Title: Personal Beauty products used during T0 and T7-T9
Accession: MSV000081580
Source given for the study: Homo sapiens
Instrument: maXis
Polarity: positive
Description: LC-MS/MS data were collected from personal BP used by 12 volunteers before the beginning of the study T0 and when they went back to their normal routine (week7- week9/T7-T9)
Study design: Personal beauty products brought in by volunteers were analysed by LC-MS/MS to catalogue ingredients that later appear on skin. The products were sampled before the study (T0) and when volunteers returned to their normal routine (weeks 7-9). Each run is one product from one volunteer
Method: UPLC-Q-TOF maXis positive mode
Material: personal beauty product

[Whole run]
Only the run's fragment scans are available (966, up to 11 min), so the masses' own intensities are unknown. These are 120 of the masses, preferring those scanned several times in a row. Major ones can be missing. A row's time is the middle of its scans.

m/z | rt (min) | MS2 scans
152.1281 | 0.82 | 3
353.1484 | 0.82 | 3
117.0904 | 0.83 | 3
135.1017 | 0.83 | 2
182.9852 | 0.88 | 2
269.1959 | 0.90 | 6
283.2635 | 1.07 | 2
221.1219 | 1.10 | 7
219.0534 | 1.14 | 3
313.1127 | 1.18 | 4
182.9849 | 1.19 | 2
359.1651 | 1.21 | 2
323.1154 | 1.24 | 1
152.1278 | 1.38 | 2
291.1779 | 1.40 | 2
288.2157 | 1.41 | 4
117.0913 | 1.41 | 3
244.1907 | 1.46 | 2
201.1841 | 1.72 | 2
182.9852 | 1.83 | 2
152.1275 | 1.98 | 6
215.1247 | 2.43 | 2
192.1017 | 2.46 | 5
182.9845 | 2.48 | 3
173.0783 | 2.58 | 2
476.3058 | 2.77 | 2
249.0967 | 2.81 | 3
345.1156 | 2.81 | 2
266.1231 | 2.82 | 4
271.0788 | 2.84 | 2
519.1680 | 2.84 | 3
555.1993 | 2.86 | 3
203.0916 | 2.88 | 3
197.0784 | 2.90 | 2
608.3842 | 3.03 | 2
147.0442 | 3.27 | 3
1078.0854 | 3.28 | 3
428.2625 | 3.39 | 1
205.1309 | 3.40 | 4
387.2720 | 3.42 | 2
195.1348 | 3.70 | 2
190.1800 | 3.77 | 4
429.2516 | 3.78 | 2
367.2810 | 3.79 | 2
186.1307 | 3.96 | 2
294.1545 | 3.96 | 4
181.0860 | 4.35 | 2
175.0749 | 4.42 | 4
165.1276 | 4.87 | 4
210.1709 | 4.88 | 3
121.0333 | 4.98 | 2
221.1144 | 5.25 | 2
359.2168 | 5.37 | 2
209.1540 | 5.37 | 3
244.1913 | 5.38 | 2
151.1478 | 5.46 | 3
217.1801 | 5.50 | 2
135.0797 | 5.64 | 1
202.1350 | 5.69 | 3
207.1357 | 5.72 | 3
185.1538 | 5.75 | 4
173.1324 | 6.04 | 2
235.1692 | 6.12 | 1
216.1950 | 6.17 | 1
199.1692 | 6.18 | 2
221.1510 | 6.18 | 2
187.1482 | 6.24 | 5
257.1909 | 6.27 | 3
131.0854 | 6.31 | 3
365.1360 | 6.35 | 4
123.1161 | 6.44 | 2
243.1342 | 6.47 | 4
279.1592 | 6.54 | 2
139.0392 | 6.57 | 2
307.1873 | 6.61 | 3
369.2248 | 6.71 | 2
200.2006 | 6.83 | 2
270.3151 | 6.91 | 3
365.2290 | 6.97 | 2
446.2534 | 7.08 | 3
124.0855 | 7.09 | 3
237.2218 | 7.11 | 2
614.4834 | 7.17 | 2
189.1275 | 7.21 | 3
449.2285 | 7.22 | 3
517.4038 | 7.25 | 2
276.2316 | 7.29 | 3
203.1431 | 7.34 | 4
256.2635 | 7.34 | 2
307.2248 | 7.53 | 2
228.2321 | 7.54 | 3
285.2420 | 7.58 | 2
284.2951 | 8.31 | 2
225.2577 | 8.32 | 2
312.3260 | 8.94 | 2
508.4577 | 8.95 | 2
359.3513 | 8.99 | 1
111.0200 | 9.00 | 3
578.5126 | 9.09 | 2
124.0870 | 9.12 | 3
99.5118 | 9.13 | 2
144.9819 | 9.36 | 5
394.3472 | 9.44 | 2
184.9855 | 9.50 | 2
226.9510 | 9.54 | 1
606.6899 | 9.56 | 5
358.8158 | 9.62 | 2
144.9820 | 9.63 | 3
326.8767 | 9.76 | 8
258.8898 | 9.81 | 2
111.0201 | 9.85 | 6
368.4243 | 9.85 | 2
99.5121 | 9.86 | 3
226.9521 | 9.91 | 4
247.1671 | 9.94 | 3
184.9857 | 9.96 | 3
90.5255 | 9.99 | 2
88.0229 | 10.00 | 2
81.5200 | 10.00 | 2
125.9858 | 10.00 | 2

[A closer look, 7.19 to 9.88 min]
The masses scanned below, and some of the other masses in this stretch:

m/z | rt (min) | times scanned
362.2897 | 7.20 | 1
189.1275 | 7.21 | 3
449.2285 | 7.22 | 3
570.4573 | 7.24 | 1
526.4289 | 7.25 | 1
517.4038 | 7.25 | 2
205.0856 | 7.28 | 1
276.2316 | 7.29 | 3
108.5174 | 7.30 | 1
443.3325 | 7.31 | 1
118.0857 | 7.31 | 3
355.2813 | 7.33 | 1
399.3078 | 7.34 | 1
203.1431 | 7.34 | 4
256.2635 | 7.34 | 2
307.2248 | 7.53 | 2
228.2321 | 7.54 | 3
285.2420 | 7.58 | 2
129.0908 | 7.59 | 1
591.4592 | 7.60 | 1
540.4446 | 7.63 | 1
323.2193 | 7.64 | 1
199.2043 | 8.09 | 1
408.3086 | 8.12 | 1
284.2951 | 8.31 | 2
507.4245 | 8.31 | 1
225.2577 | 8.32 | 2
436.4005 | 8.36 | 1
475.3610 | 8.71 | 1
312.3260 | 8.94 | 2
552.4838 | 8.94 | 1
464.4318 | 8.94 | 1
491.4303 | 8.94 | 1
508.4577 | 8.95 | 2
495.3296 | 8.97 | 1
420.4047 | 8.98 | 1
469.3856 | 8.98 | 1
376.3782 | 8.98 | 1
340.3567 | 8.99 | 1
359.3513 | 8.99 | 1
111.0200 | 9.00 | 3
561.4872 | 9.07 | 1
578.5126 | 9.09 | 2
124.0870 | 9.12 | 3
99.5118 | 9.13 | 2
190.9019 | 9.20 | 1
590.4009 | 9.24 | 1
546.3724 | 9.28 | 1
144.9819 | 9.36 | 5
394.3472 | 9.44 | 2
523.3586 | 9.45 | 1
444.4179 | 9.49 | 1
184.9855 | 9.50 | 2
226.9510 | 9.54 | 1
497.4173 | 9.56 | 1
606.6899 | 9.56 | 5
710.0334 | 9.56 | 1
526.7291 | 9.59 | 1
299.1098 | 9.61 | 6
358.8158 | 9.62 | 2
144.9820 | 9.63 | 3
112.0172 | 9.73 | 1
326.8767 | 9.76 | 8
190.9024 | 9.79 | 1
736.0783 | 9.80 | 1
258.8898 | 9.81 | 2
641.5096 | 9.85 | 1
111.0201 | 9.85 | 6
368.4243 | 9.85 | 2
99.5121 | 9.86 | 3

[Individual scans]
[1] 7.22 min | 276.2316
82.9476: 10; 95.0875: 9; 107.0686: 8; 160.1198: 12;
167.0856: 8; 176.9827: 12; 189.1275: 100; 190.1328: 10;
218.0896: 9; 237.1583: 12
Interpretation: Ion formula probably C18H30NO+. Confidence 0.57.
Annotated peaks:
189.1275 C13H17O+ loss of C5H13N

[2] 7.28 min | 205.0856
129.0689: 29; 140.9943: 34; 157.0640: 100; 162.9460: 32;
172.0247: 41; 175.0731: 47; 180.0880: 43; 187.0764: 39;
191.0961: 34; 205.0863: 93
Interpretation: Ion formula C12H13O3+; adduct and structure open. Another ion of the same compound would help confirm this.

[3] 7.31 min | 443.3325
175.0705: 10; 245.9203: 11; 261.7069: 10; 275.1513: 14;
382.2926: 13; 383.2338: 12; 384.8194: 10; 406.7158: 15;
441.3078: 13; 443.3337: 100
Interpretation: Ion formula probably C23H48NaO6+. Another ion of the same compound would help confirm this.

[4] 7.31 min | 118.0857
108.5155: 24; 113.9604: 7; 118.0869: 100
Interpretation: Ion formula probably C5H12NO2+. This scan alone may not settle the call.

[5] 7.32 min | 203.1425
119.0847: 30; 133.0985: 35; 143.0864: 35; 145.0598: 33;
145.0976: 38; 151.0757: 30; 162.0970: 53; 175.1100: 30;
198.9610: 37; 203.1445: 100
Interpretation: Ion formula C14H19O+; adduct and structure open. This scan alone may not settle the call. Some main peaks are unassigned, so the spectrum may be mixed.

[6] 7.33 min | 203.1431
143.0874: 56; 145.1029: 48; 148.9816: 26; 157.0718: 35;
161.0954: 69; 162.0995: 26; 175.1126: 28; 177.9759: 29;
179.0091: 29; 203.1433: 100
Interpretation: Ion formula C14H19O+; adduct and structure open. This scan alone may not settle the call. Some main peaks are unassigned, so the spectrum may be mixed.

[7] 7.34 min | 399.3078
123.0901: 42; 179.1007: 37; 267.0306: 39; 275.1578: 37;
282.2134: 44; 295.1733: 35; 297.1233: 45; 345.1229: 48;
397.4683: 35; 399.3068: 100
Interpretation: Ion formula C21H44NaO5+; adduct and structure open. Another ion of the same compound would help confirm this. Some main peaks are unassigned, so the spectrum may be mixed.

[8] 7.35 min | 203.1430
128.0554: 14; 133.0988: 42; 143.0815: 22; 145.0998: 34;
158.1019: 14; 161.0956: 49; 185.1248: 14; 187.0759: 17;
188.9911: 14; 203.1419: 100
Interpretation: Ion formula probably C14H19O+. Some main peaks are unassigned, so the spectrum may be mixed.

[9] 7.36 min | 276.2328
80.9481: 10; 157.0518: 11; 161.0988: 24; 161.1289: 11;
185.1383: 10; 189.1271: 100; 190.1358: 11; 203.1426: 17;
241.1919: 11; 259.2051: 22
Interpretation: Ion formula probably C18H30NO+. Confidence 0.80.
Annotated peaks:
189.1271 C13H17O+ loss of C5H13N
203.1426 C14H19O+ loss of C4H11N
259.2051 C18H27O+ loss of NH3

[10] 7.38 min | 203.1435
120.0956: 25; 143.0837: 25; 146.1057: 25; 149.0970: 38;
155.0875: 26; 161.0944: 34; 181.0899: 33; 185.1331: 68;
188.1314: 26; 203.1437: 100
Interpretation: Ion formula C14H19O+; adduct and structure open. Some main peaks are unassigned, so the spectrum may be mixed.

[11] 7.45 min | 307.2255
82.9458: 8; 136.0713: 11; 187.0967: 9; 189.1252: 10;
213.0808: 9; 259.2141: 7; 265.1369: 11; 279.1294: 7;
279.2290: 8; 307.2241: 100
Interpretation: Ion formula probably C17H32NaO3+. Another ion of the same compound would help confirm this.

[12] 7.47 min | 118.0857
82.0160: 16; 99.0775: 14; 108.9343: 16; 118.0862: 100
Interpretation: Ion formula probably C5H12NO2+. This scan alone may not settle the call.

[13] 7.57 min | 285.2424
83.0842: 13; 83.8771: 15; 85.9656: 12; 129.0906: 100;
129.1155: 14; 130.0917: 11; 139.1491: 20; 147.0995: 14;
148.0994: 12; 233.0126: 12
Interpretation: Ion formula probably C17H33O3+. Confidence 0.68.
Chance of each structure for C17H32O3 [M+H]+:
CCC(=O)OCC(C)(C)OC(C)C1CCCC(C)(C)C1: 0.14
not listed: 0.86
Annotated peaks:
83.0842 C6H11+
129.0906 C7H13O2+
139.1491 C10H19+

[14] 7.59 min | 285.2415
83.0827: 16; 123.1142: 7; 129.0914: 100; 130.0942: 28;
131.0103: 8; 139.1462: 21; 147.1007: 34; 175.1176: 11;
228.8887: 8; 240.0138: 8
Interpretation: Ion formula probably C17H33O3+. Confidence 0.57.
Chance of each structure for C17H32O3 [M+H]+:
CCC(=O)OCC(C)(C)OC(C)C1CCCC(C)(C)C1: 0.38
not listed: 0.62
Annotated peaks:
129.0914 C7H13O2+
147.1007 C7H15O3+

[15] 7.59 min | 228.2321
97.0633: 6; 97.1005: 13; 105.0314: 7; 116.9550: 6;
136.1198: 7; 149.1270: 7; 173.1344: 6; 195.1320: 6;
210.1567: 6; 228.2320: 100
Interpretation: Ion formula probably C14H30NO+.

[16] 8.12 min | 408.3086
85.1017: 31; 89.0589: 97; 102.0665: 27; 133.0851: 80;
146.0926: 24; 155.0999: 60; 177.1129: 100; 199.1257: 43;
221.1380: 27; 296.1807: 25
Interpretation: Fragments with one fitting formula: 89.0589 C4H9O2+, 85.1017 C6H13+.

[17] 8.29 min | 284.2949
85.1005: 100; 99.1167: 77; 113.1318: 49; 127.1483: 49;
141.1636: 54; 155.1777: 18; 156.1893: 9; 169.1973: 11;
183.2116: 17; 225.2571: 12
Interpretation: Ion formula C18H38NO+; adduct and structure open. Confidence 0.99.
Annotated peaks:
85.1005 C6H13+
99.1167 C7H15+
113.1318 C8H17+
127.1483 C9H19+
141.1636 C10H21+
183.2116 C13H27+
225.2571 C16H33+ loss of C2H5NO

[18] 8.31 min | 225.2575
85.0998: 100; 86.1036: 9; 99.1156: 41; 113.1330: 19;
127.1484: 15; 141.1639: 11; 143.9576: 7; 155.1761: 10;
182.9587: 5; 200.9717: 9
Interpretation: Ion formula C16H33+; adduct and structure open. Confidence 0.99.
Annotated peaks:
85.0998 C6H13+
99.1156 C7H15+
113.1330 C8H17+
127.1484 C9H19+ loss of C7H14
141.1639 C10H21+ loss of C6H12

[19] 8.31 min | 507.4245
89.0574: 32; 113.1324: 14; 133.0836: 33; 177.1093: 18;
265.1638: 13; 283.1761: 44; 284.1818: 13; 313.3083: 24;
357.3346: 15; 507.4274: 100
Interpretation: Ion formula probably C28H59O7+.

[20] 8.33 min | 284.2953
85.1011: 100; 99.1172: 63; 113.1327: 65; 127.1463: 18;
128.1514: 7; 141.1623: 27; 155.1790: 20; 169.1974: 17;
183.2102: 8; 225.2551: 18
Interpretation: Ion formula C18H38NO+; adduct and structure open. Confidence 0.99.
Annotated peaks:
85.1011 C6H13+
99.1172 C7H15+
113.1327 C8H17+
141.1623 C10H21+
155.1790 C11H23+
183.2102 C13H27+

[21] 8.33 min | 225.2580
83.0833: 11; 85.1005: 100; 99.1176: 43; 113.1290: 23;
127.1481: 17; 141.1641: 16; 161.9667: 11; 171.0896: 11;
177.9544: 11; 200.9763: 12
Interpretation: Ion formula C16H33+; adduct and structure open. This scan alone may not settle the call. Confidence 0.97.
Annotated peaks:
85.1005 C6H13+
99.1176 C7H15+
127.1481 C9H19+ loss of C7H14
141.1641 C10H21+ loss of C6H12

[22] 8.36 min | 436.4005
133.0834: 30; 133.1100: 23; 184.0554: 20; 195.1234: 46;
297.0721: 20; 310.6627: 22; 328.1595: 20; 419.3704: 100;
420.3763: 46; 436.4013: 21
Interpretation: Ion formula probably C24H54NO5+. Some main peaks are unassigned, so the spectrum may be mixed.

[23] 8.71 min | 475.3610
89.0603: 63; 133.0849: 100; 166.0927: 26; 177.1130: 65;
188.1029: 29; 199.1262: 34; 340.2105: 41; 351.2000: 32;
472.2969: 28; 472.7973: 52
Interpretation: Fragments with one fitting formula: 89.0603 C4H9O2+.

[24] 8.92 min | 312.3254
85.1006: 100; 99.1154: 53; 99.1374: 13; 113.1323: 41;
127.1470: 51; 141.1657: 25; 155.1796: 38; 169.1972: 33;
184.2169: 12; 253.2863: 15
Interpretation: Ion formula probably C20H42NO+. This scan alone may not settle the call. Confidence 0.79.
Annotated peaks:
85.1006 C6H13+
99.1154 C7H15+
113.1323 C8H17+
127.1470 C9H19+
155.1796 C11H23+

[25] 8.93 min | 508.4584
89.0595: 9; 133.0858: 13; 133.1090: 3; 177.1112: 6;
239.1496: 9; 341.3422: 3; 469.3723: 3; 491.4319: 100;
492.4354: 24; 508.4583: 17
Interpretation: Likely formula C28H58O6 ([M+NH4]+, ion C28H62NO6+). Confidence 0.96. Likely class: Organooxygen compounds.
Chance of each structure for C28H58O6 [M+NH4]+:
2-[2-[2-[2-(2-octadecoxyethoxy)ethoxy]ethoxy]ethoxy]ethanol, CCCCCCCCCCCCCCCCCCOCCOCCOCCOCCOCCO: 0.44
not listed: 0.56
Annotated peaks:
239.1496 C10H23O6+
491.4319 C28H59O6+ loss of NH3
508.4583 precursor

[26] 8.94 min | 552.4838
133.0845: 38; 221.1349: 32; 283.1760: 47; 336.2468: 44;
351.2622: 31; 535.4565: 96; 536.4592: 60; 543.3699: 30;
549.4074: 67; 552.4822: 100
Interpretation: Ion formula probably C30H66NO7+. Some main peaks are unassigned, so the spectrum may be mixed.

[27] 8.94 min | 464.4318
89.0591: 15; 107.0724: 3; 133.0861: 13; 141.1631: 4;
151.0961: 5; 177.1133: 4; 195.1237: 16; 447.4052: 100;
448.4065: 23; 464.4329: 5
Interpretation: Tentatively 2-[2-[2-(2-octadecoxyethoxy)ethoxy]ethoxy]ethanol, CCCCCCCCCCCCCCCCCCOCCOCCOCCOCCO or a related isomer (C26H54O5, [M+NH4]+). Confidence 0.54. Likely class: Organooxygen compounds.
Annotated peaks:
151.0961 C6H15O4+
195.1237 C8H19O5+
447.4052 C26H55O5+ loss of NH3
464.4329 precursor

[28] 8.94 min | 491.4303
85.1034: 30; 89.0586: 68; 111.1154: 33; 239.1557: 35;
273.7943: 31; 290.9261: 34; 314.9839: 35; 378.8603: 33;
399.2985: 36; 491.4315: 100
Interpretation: Appears at about the same time as scan 25, and the two masses fit one molecule, C28H58O6, as [M+NH4]+ there and [M+H]+ here. So this ion is probably C28H59O6+.

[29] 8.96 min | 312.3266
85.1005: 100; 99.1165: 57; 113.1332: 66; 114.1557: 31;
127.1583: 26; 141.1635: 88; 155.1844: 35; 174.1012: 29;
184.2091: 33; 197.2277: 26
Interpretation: Ion formula probably C20H42NO+. This scan alone may not settle the call.

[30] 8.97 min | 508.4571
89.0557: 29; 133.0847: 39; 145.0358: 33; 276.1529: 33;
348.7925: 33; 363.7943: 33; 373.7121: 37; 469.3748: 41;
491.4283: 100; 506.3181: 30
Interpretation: Ion formula C28H62NO6+; adduct and structure open. This scan alone may not settle the call. Some main peaks are unassigned, so the spectrum may be mixed.

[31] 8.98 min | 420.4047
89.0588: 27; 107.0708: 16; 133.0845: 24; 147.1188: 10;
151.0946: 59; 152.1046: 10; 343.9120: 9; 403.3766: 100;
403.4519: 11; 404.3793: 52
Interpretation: Ion formula probably C24H54NO4+. This scan alone may not settle the call. Confidence 0.71.
Chance of each structure for C24H50O4 [M+NH4]+:
2-[2-(2-octadecoxyethoxy)ethoxy]ethanol, CCCCCCCCCCCCCCCCCCOCCOCCOCCO: 0.24
not listed: 0.76
Annotated peaks:
107.0708 C4H11O3+
403.3766 C24H51O4+ loss of NH3

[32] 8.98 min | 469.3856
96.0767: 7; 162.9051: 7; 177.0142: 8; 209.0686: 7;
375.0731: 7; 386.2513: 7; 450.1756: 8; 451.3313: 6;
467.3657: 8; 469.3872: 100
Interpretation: Appears at about the same time as scan 27, and together they fit one molecule, C26H54O5, as [M+NH4]+ there and [M+Na]+ here. The ion is then C26H54NaO5+.

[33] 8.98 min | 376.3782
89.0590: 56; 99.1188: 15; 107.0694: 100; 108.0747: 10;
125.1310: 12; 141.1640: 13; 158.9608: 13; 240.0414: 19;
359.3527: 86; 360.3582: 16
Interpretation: Neutral losses: NH3 to 359.3527. Fragments with one fitting formula: 141.1640 C10H21+, 125.1310 C9H17+, 107.0694 C4H11O3+, 89.0590 C4H9O2+.

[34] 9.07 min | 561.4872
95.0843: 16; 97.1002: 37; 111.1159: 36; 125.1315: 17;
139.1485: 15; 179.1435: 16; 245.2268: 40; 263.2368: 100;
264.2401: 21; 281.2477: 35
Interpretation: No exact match. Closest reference: *OC(CC=CCCCCCCCC(=O)O)CCCCCC with * = one 22:3 acyl chain ([M+H]+ 615.5347), shifted by -54.0470 (-C4H6). Formula C36H64O4, [M+H]+. The scaffold is a hypothesis.
Annotated peaks:
95.0843 C7H11+
97.1002 C7H13+
111.1159 C8H15+
125.1315 C9H17+
179.1435 C12H19O+
245.2268 C18H29+
263.2368 C18H31O+
281.2477 C18H33O2+

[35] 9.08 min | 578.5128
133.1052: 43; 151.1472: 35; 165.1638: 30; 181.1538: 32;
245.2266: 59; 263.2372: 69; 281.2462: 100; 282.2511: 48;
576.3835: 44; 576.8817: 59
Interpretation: Appears at about the same time as scan 34, and together they fit one molecule, C36H64O4, as [M+H]+ there and [M+NH4]+ here. So this ion is probably C36H68NO4+.

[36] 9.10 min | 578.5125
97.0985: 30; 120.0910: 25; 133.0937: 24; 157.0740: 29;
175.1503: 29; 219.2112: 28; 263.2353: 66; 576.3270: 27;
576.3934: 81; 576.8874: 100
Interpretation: Appears at about the same time as scan 34, and together they fit one molecule, C36H64O4, as [M+H]+ there and [M+NH4]+ here. The ion is then C36H68NO4+.

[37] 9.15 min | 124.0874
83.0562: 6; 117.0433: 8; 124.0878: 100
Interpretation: Ion formula C6H10N3+; adduct and structure open. This scan alone may not settle the call.

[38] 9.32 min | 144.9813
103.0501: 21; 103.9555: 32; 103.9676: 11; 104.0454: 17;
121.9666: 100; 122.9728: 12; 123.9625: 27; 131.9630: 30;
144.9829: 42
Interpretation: Likely inorganic or metal-containing ion. Confidence 0.80.

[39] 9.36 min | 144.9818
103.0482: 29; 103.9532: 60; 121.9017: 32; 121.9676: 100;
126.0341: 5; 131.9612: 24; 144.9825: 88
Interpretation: Likely inorganic or metal-containing ion. This scan alone may not settle the call. Confidence 0.72.

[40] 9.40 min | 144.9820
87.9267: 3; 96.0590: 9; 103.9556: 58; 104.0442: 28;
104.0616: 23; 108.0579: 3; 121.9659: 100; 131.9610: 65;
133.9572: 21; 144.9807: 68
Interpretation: Likely inorganic or metal-containing ion. Confidence 0.80.

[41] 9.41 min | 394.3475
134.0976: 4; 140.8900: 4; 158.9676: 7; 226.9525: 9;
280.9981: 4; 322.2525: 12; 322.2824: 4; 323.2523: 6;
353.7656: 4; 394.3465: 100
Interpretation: Ion formula probably C28H44N+. The call may need more than this one scan.

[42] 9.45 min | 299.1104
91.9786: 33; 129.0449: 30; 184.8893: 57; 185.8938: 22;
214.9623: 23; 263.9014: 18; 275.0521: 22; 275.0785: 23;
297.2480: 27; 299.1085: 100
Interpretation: Ion formula C12H20NaO7+; adduct and structure open. Another ion of the same compound would help confirm this. Some main peaks are unassigned, so the spectrum may be mixed.

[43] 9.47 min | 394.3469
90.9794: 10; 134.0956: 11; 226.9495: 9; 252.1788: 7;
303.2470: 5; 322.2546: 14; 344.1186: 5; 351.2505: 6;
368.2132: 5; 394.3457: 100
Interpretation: Ion formula probably C28H44N+. The call may need more than this one scan.

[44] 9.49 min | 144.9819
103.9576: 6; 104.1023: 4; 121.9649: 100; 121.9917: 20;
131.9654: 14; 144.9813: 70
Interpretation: Reads as chromium adduct ion (CrC2H7NO3+). This scan alone may not settle the call. Confidence 0.81.

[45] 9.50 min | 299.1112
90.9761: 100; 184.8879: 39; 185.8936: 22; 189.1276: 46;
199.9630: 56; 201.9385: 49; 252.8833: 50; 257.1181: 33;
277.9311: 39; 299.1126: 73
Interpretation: Ion formula C12H20NaO7+; adduct and structure open. Another ion of the same compound would help confirm this. Some main peaks are unassigned, so the spectrum may be mixed.

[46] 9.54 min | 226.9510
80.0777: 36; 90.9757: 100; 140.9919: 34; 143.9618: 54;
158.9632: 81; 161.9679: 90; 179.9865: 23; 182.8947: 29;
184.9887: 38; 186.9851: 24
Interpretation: Likely salt cluster ion. Confidence 0.80.

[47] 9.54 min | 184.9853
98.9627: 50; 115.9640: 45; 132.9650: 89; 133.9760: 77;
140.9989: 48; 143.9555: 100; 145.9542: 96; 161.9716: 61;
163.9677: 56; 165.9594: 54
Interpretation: Likely inorganic or metal-containing ion. This scan alone may not settle the call. Confidence 0.77.

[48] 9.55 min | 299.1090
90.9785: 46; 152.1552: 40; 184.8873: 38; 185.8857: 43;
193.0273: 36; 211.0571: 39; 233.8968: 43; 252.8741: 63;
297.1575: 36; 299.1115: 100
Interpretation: Ion formula C12H20NaO7+; adduct and structure open. Another ion of the same compound would help confirm this. Some main peaks are unassigned, so the spectrum may be mixed.

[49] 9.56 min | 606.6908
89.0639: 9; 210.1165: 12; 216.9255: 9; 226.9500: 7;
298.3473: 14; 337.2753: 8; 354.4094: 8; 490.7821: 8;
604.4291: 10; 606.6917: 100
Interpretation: Ion formula probably C42H88N+.

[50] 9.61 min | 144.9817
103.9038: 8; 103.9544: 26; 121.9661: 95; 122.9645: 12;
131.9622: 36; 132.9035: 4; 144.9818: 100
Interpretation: Likely inorganic or metal-containing ion. Confidence 0.80.

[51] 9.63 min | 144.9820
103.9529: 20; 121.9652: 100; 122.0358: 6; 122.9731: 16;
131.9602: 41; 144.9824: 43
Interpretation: Likely inorganic or metal-containing ion. Confidence 0.80.

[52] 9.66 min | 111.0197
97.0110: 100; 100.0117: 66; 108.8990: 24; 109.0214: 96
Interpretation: Ion formula probably C2H8O3P+. This scan alone may not settle the call. Some main peaks are unassigned, so the spectrum may be mixed.

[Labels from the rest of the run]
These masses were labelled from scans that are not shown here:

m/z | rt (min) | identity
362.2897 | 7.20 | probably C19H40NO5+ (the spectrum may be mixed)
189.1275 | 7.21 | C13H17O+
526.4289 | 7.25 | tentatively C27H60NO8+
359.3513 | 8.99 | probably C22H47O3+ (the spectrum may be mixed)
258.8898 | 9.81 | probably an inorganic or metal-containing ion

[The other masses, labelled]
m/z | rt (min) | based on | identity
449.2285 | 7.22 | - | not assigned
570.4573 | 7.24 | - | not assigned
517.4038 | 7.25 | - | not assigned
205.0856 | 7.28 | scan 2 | probably C12H13O3+
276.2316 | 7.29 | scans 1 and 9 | tentatively C18H30NO+
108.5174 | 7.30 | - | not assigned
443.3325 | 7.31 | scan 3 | tentatively C23H48NaO6+
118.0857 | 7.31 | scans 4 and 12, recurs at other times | tentatively C5H12NO2+ (perhaps background, or a peak's tail)
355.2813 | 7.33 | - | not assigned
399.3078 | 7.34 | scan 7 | probably C21H44NaO5+ (the spectrum may be mixed)
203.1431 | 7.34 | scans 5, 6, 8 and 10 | probably C14H19O+ (the spectrum may be mixed)
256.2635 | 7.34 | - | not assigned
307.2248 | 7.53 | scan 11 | tentatively C17H32NaO3+
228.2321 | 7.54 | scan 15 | tentatively C14H30NO+
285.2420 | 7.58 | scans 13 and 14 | tentatively C17H33O3+
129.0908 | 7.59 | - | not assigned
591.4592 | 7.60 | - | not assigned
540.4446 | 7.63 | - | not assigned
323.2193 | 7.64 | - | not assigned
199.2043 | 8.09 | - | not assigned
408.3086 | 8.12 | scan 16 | not assigned
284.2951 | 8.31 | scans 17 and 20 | C18H38NO+
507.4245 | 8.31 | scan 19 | tentatively C28H59O7+
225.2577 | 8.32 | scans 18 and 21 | C16H33+
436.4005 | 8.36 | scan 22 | tentatively C24H54NO5+ (the spectrum may be mixed)
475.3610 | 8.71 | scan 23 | not assigned
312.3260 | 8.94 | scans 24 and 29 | tentatively C20H42NO+
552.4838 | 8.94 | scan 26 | tentatively C30H66NO7+ (the spectrum may be mixed), in a PEG-type series, so probably a contaminant
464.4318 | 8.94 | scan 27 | tentatively 2-[2-[2-(2-octadecoxyethoxy)ethoxy]ethoxy]ethanol or an isomer, C26H54O5 [M+NH4]+, usually a lab contaminant
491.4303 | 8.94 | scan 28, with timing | probably [M+H]+ of the molecule that gives 508.4577 (C28H58O6), in a PEG-type series, so probably a contaminant
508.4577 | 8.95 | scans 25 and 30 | probably C28H58O6 [M+NH4]+, in a PEG-type series, so probably a contaminant
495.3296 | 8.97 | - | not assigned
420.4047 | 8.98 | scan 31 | tentatively C24H54NO4+, in a PEG-type series, so probably a contaminant
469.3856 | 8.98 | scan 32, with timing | probably [M+Na]+ of the molecule that gives 464.4318 (C26H54O5), usually a lab contaminant
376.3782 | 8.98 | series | likely an ethoxylated polymer, in a series with steps of C2H4O
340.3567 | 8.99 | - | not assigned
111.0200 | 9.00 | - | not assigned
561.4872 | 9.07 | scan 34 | probably C36H64O4 [M+H]+
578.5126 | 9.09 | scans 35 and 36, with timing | probably [M+NH4]+ of the molecule that gives 561.4872 (C36H64O4)
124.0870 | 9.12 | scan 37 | probably C6H10N3+
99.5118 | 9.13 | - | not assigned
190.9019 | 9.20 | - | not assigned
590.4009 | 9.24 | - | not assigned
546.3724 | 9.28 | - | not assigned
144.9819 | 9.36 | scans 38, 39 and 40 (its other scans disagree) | probably an inorganic or metal-containing ion
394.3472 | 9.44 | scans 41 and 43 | tentatively C28H44N+
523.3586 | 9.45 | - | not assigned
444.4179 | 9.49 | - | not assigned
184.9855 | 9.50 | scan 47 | probably an inorganic or metal-containing ion
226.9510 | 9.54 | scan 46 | probably a salt cluster ion
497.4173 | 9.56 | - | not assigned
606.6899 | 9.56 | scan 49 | tentatively C42H88N+
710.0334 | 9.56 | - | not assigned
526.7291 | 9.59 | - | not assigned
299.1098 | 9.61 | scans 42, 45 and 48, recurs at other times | probably C12H20NaO7+ (the spectrum may be mixed) (perhaps background, or a peak's tail)
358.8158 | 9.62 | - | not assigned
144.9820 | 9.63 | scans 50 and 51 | probably an inorganic or metal-containing ion
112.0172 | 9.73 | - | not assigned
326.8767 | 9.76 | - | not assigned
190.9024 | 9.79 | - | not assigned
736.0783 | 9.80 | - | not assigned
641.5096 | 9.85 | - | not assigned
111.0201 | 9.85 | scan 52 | tentatively C2H8O3P+ (the spectrum may be mixed)
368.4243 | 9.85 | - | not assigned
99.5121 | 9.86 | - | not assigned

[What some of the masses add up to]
- At 8.94 min, 2 masses probably come from one molecule, tentatively 2-[2-[2-(2-octadecoxyethoxy)ethoxy]ethoxy]ethanol or an isomer (C26H54O5), usually a lab contaminant: 464.4318 [M+NH4]+ and 469.3856 [M+Na]+.
- At 8.95 min, 2 masses probably come from one molecule, C28H58O6, in a PEG-type series, so probably a contaminant: 508.4577 [M+NH4]+ and 491.4303 [M+H]+.
- At 9.07 min, 2 masses probably come from one molecule, C36H64O4: 561.4872 [M+H]+ and 578.5126 [M+NH4]+.